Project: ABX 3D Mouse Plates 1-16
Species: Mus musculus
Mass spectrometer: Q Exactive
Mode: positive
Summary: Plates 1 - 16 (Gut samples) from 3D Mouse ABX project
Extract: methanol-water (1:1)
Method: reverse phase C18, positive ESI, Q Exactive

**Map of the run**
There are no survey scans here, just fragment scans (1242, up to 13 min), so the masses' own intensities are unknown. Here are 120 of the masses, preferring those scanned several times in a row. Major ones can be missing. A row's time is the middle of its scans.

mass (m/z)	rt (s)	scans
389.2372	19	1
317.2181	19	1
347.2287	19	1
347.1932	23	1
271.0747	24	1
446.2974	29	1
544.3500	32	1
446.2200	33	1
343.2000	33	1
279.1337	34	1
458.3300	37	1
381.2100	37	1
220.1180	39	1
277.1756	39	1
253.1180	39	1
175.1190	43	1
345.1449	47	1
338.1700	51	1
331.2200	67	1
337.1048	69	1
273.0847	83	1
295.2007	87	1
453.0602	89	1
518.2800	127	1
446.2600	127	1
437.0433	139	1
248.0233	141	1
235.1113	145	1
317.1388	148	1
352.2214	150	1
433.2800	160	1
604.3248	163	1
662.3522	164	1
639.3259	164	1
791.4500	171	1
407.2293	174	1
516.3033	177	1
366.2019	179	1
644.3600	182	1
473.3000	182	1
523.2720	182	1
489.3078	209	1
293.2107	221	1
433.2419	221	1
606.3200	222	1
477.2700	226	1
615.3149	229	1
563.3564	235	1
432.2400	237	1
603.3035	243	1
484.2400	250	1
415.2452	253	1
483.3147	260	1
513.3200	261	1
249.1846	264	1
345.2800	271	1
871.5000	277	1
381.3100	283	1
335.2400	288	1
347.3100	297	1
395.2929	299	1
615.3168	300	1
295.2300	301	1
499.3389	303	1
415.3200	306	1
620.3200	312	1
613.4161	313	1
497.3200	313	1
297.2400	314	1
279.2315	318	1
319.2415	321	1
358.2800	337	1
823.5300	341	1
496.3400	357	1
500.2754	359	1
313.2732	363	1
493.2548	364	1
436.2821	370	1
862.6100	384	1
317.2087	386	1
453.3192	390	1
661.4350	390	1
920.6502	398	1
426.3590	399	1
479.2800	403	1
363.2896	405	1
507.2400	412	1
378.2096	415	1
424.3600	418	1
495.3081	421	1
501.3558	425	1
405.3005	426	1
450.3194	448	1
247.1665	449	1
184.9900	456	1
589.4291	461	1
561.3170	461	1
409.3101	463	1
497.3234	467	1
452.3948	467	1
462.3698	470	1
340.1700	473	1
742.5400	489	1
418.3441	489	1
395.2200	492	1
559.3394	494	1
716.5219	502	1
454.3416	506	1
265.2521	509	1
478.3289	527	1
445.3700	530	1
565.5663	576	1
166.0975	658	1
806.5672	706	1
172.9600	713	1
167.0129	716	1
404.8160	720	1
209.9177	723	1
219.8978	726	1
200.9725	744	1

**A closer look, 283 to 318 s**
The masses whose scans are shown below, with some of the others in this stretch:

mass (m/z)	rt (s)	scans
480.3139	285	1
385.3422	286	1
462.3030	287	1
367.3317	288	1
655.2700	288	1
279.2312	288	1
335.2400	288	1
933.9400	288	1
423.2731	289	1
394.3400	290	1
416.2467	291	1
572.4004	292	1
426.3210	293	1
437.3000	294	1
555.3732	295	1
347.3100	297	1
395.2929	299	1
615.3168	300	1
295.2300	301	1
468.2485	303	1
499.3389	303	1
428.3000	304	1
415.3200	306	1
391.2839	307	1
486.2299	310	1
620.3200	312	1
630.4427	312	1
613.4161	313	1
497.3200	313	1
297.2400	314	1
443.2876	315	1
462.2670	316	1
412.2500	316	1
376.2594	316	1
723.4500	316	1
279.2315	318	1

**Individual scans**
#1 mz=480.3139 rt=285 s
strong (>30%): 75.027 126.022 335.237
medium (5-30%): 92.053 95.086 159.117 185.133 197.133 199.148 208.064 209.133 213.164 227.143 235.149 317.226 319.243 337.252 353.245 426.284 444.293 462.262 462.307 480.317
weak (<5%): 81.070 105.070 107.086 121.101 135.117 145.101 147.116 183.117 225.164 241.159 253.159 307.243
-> C27H46NO4S+; most likely C27H45NO4S as [M+H]+. No structure assigned. (p = 0.92).
Assigned peaks:
  75.027 = C3H7S+
  92.053 = C3H10NS+
  95.086 = C7H11+
  126.022 = C2H8NO3S+
  159.117 = C12H15+
  185.133 = C14H17+
  197.133 = C15H17+
  199.148 = C15H19+
  208.064 = C7H14NO4S+
  209.133 = C16H17+
  213.164 = C16H21+
  227.143 = C16H19O+
  235.149 = C18H19+
  317.226 = C24H29+
  319.243 = C24H31+
  335.237 = C24H31O+
  337.252 = C24H33O+
  426.284 = C27H40NOS+ loss of 3 H2O
  444.293 = C27H42NO2S+ loss of 2 H2O
  480.317 = C27H46NO4S+ precursor
Chance of each structure for C27H45NO4S [M+H]+:
  0.14 CSCCNC(=O)CCC(C)C1CCC2C3C(O)CC4CC(O)CCC4(C)C3CC(=O)C12C (in silico)
  0.86 none of these

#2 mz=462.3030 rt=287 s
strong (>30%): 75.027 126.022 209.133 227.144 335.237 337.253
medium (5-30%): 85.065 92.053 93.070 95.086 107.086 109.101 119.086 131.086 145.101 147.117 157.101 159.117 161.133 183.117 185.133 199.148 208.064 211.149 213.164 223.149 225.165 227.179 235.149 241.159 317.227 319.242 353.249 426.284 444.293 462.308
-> Elutes with scan 1, and together they fit one molecule, C27H45NO4S, as [M+H]+ there and [M+H-H2O]+ here. So this ion is probably C27H44NO3S+.
Assigned peaks:
  75.027 = C3H7S+
  85.065 = C5H9O+
  92.053 = C3H10NS+
  93.070 = C7H9+
  95.086 = C7H11+
  107.086 = C8H11+
  109.101 = C8H13+
  119.086 = C9H11+
  126.022 = C2H8NO3S+
  131.086 = C10H11+
  145.101 = C11H13+
  147.117 = C11H15+
  157.101 = C12H13+
  159.117 = C12H15+
  161.133 = C12H17+
  183.117 = C14H15+
  185.133 = C14H17+
  199.148 = C15H19+
  209.133 = C16H17+
  211.149 = C16H19+
  213.164 = C16H21+
  223.149 = C17H19+
  225.165 = C17H21+
  227.144 = C16H19O+
  227.179 = C17H23+
  235.149 = C18H19+
  241.159 = C17H21O+
  317.227 = C24H29+
  319.242 = C24H31+
  335.237 = C24H31O+
  337.253 = C24H33O+
  353.249 = C24H33O2+
  426.284 = C27H40NOS+ loss of 2 H2O
  444.293 = C27H42NO2S+ loss of H2O
  462.308 = C27H44NO3S+ precursor

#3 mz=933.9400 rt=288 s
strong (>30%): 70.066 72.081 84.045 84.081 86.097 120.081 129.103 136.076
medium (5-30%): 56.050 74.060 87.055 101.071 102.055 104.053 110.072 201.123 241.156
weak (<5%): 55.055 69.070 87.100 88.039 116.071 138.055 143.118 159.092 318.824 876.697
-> Small ions: 136.076 C8H10NO+, 129.103 C6H13N2O+, 120.081 C8H10N+, 110.072 C5H8N3+, 102.055 C4H8NO2+, 101.071 C4H9N2O+, 87.055 C3H7N2O+, 86.097 C5H12N+, 84.081 C5H10N+, 84.045 C4H6NO+, 74.060 C3H8NO+, 72.081 C4H10N+, 70.066 C4H8N+, 56.050 C3H6N+. Commonly read as 136.076 (tyrosine immonium), 120.081 (phenylalanine immonium), 86.097 (leucine or isoleucine immonium), though other structures fit.

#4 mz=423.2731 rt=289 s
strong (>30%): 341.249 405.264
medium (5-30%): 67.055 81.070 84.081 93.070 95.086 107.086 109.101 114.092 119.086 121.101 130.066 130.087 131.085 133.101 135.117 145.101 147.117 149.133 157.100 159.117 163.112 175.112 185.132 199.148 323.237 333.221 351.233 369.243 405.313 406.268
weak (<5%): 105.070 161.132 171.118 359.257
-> Formula only (level 4): ion C24H39O6+; adduct uncertain.
Assigned peaks:
  67.055 = C5H7+
  81.070 = C6H9+
  93.070 = C7H9+
  95.086 = C7H11+
  105.070 = C8H9+
  107.086 = C8H11+
  109.101 = C8H13+
  119.086 = C9H11+
  121.101 = C9H13+
  131.085 = C10H11+
  133.101 = C10H13+
  135.117 = C10H15+
  145.101 = C11H13+
  147.117 = C11H15+
  149.133 = C11H17+
  159.117 = C12H15+
  161.132 = C12H17+
  163.112 = C11H15O+
  171.118 = C13H15+
  175.112 = C12H15O+
  185.132 = C14H17+
  199.148 = C15H19+
  323.237 = C23H31O+
  333.221 = C24H29O+
  341.249 = C23H33O2+
  351.233 = C24H31O2+
  359.257 = C23H35O3+ loss of CH2O2 + H2O
  369.243 = C24H33O3+ loss of 3 H2O
  405.264 = C24H37O5+ loss of H2O

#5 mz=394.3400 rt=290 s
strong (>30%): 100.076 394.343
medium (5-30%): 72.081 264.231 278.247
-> C23H44N3O2+; most likely C23H43N3O2 as [M+H]+. No structure assigned. (p = 0.97).
Assigned peaks:
  72.081 = C4H10N+
  100.076 = C5H10NO+
  278.247 = C18H32NO+
  394.343 = C23H44N3O2+ precursor
Chance of each structure for C23H43N3O2 [M+H]+:
  0.15 CCCCCC=CCC=CCCCC(=O)NCCCCNCCCNC(C)=O (in silico)
  0.85 none of these

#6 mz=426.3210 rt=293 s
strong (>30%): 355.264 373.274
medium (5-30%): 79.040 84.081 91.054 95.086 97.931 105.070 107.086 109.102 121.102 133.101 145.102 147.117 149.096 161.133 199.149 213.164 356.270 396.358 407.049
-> Ion formula C24H44NO5+; adduct and structure open. (p = 1.00).
Assigned peaks:
  79.040 = C2H7O3+
  91.054 = C7H7+
  95.086 = C7H11+
  105.070 = C8H9+
  107.086 = C8H11+
  109.102 = C8H13+
  121.102 = C9H13+
  133.101 = C10H13+
  145.102 = C11H13+
  147.117 = C11H15+
  149.096 = C10H13O+
  161.133 = C12H17+
  199.149 = C15H19+
  213.164 = C16H21+
  355.264 = C24H35O2+
  373.274 = C24H37O3+ loss of 2 H2O + NH3

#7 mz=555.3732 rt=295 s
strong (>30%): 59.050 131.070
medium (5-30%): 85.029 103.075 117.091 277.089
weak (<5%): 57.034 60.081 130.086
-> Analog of PPG (9) (CC(O)COC(C)COC(C)COC(C)COC(C)COC(C)COC(C)COC(C)COC(C)CO); mass difference +13.9793, +O -H2. That gives C27H54O11 ([M+H]+). Treat the relationship as a lead only.
Assigned peaks:
  57.034 = C3H5O+
  59.050 = C3H7O+
  117.091 = C6H13O2+
  131.070 = C6H11O3+

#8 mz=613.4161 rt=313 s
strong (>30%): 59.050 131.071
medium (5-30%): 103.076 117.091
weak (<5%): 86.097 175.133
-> Ion formula C30H61O12+; adduct and structure open. This ion alone may not settle the call. (p = 0.97).
Assigned peaks:
  59.050 = C3H7O+
  103.076 = C5H11O2+
  117.091 = C6H13O2+
  131.071 = C6H11O3+

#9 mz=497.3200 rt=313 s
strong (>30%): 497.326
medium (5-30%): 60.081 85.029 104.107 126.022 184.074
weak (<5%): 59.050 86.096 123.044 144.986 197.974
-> Small ions: 123.044 C7H7O2+, 104.107 C5H14NO+, 86.096 C5H12N+, 85.029 C4H5O2+, 60.081 C3H10N+, 59.050 C3H7O+. Commonly read as 104.107 (choline), 85.029 (the acylcarnitine marker), though other structures fit.

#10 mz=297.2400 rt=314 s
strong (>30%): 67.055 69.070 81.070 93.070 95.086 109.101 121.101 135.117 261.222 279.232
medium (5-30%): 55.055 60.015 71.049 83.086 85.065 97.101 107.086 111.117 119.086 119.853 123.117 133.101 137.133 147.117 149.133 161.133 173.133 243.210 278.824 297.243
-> Small ions: 97.101 C7H13+, 95.086 C7H11+, 93.070 C7H9+, 85.065 C5H9O+, 83.086 C6H11+, 81.070 C6H9+, 71.049 C4H7O+, 69.070 C5H9+, 67.055 C5H7+, 55.055 C4H7+.

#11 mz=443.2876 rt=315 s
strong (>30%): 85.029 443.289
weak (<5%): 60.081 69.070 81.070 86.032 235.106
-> Small ions: 85.029 C4H5O2+, 69.070 C5H9+, 60.081 C3H10N+. Commonly read as 85.029 (the acylcarnitine marker), though other structures fit. Ranked ion formulas (unconfirmed): C19H44N2O7P+, score 0.11.

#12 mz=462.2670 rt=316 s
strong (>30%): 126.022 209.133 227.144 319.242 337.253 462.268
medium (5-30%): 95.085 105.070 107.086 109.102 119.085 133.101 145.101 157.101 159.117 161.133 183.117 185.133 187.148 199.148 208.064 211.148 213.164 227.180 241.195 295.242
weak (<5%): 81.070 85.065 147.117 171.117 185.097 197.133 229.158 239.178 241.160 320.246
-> Best ion formula, uncertain: C26H40NO4S+. (p = 0.64).
Assigned peaks:
  81.070 = C6H9+
  85.065 = C5H9O+
  95.085 = C7H11+
  105.070 = C8H9+
  107.086 = C8H11+
  109.102 = C8H13+
  119.085 = C9H11+
  126.022 = C2H8NO3S+
  133.101 = C10H13+
  145.101 = C11H13+
  147.117 = C11H15+
  157.101 = C12H13+
  159.117 = C12H15+
  161.133 = C12H17+
  171.117 = C13H15+
  183.117 = C14H15+
  185.097 = C13H13O+
  185.133 = C14H17+
  187.148 = C14H19+
  197.133 = C15H17+
  199.148 = C15H19+
  208.064 = C7H14NO4S+
  209.133 = C16H17+
  211.148 = C16H19+
  213.164 = C16H21+
  227.144 = C16H19O+
  227.180 = C17H23+
  241.160 = C17H21O+
  241.195 = C18H25+
  295.242 = C22H31+
  319.242 = C24H31+
  337.253 = C24H33O+
  462.268 = C26H40NO4S+ precursor

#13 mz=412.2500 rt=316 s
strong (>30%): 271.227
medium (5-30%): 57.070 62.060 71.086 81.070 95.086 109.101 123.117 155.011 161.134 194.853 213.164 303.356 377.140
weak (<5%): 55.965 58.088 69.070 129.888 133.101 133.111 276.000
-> Small ions: 123.117 C9H15+, 109.101 C8H13+, 95.086 C7H11+, 81.070 C6H9+, 71.086 C5H11+, 62.060 C2H8NO+, 57.070 C4H9+. Ranked ion formulas (unconfirmed): C25H34NO4+, score 0.16.

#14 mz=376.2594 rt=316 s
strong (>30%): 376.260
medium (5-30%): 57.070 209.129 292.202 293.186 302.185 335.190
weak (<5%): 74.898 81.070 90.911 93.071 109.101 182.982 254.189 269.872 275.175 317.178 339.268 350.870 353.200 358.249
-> Ion formula C21H34N3O3+; adduct and structure open. (p = 0.93).
Assigned peaks:
  57.070 = C4H9+
  81.070 = C6H9+
  109.101 = C8H13+
  209.129 = C11H17N2O2+
  275.175 = C16H23N2O2+
  292.202 = C16H26N3O2+ loss of C5H8O
  293.186 = C16H25N2O3+ loss of C5H9N
  358.249 = C21H32N3O2+ loss of H2O
  376.260 = C21H34N3O3+ precursor

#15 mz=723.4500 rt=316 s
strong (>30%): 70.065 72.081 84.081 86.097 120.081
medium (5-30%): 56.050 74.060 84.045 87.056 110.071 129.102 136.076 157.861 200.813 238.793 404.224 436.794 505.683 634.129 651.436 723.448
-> Small ions: 129.102 C6H13N2O+, 120.081 C8H10N+, 110.071 C5H8N3+, 87.056 C3H7N2O+, 86.097 C5H12N+, 84.081 C5H10N+, 84.045 C4H6NO+, 74.060 C3H8NO+, 72.081 C4H10N+, 70.065 C4H8N+, 56.050 C3H6N+. Commonly read as 120.081 (phenylalanine immonium), 86.097 (leucine or isoleucine immonium), 84.081 (lysine or pipecolate immonium), though other structures fit.

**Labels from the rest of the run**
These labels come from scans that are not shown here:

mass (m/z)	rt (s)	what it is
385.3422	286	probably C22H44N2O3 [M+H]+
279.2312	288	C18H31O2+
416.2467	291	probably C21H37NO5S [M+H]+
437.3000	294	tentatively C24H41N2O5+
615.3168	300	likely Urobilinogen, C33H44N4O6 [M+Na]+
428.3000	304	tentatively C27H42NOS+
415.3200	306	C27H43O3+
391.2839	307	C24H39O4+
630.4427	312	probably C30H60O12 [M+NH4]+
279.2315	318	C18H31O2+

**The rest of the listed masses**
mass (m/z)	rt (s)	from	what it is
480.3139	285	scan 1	probably C27H45NO4S [M+H]+
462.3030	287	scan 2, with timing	probably [M+H-H2O]+ of the molecule that gives 480.3139 (C27H45NO4S)
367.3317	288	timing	probably [M+H-H2O]+ of the molecule that gives 385.3422 (C22H44N2O3)
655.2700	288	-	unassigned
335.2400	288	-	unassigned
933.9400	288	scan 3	unassigned
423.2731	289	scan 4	C24H39O6+
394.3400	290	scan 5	probably C23H43N3O2 [M+H]+
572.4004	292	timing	probably [M+NH4]+ of the molecule that gives 555.3732 (C27H54O11)
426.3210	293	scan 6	C24H44NO5+
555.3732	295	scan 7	probably C27H54O11 [M+H]+
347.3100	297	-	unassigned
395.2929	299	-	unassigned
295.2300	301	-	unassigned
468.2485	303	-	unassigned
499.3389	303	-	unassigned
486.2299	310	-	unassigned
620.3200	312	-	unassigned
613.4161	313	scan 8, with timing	probably [M+H]+ of the molecule that gives 630.4427 (C30H60O12)
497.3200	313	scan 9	unassigned
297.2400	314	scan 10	unassigned
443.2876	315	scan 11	unassigned
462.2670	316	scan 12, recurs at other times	tentatively C26H40NO4S+ (perhaps background, or a peak's tail)
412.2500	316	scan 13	unassigned
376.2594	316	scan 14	C21H34N3O3+
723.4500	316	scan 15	unassigned

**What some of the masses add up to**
- At 285 s, 2 masses probably come from one molecule, C27H45NO4S: 480.3139 [M+H]+ and 462.3030 [M+H-H2O]+.
- At 286 s, 2 masses probably come from one molecule, C22H44N2O3: 385.3422 [M+H]+ and 367.3317 [M+H-H2O]+.
- At 295 s, 2 masses probably come from one molecule, C27H54O11: 555.3732 [M+H]+ and 572.4004 [M+NH4]+.
- At 312 s, 2 masses probably come from one molecule, C30H60O12: 630.4427 [M+NH4]+ and 613.4161 [M+H]+.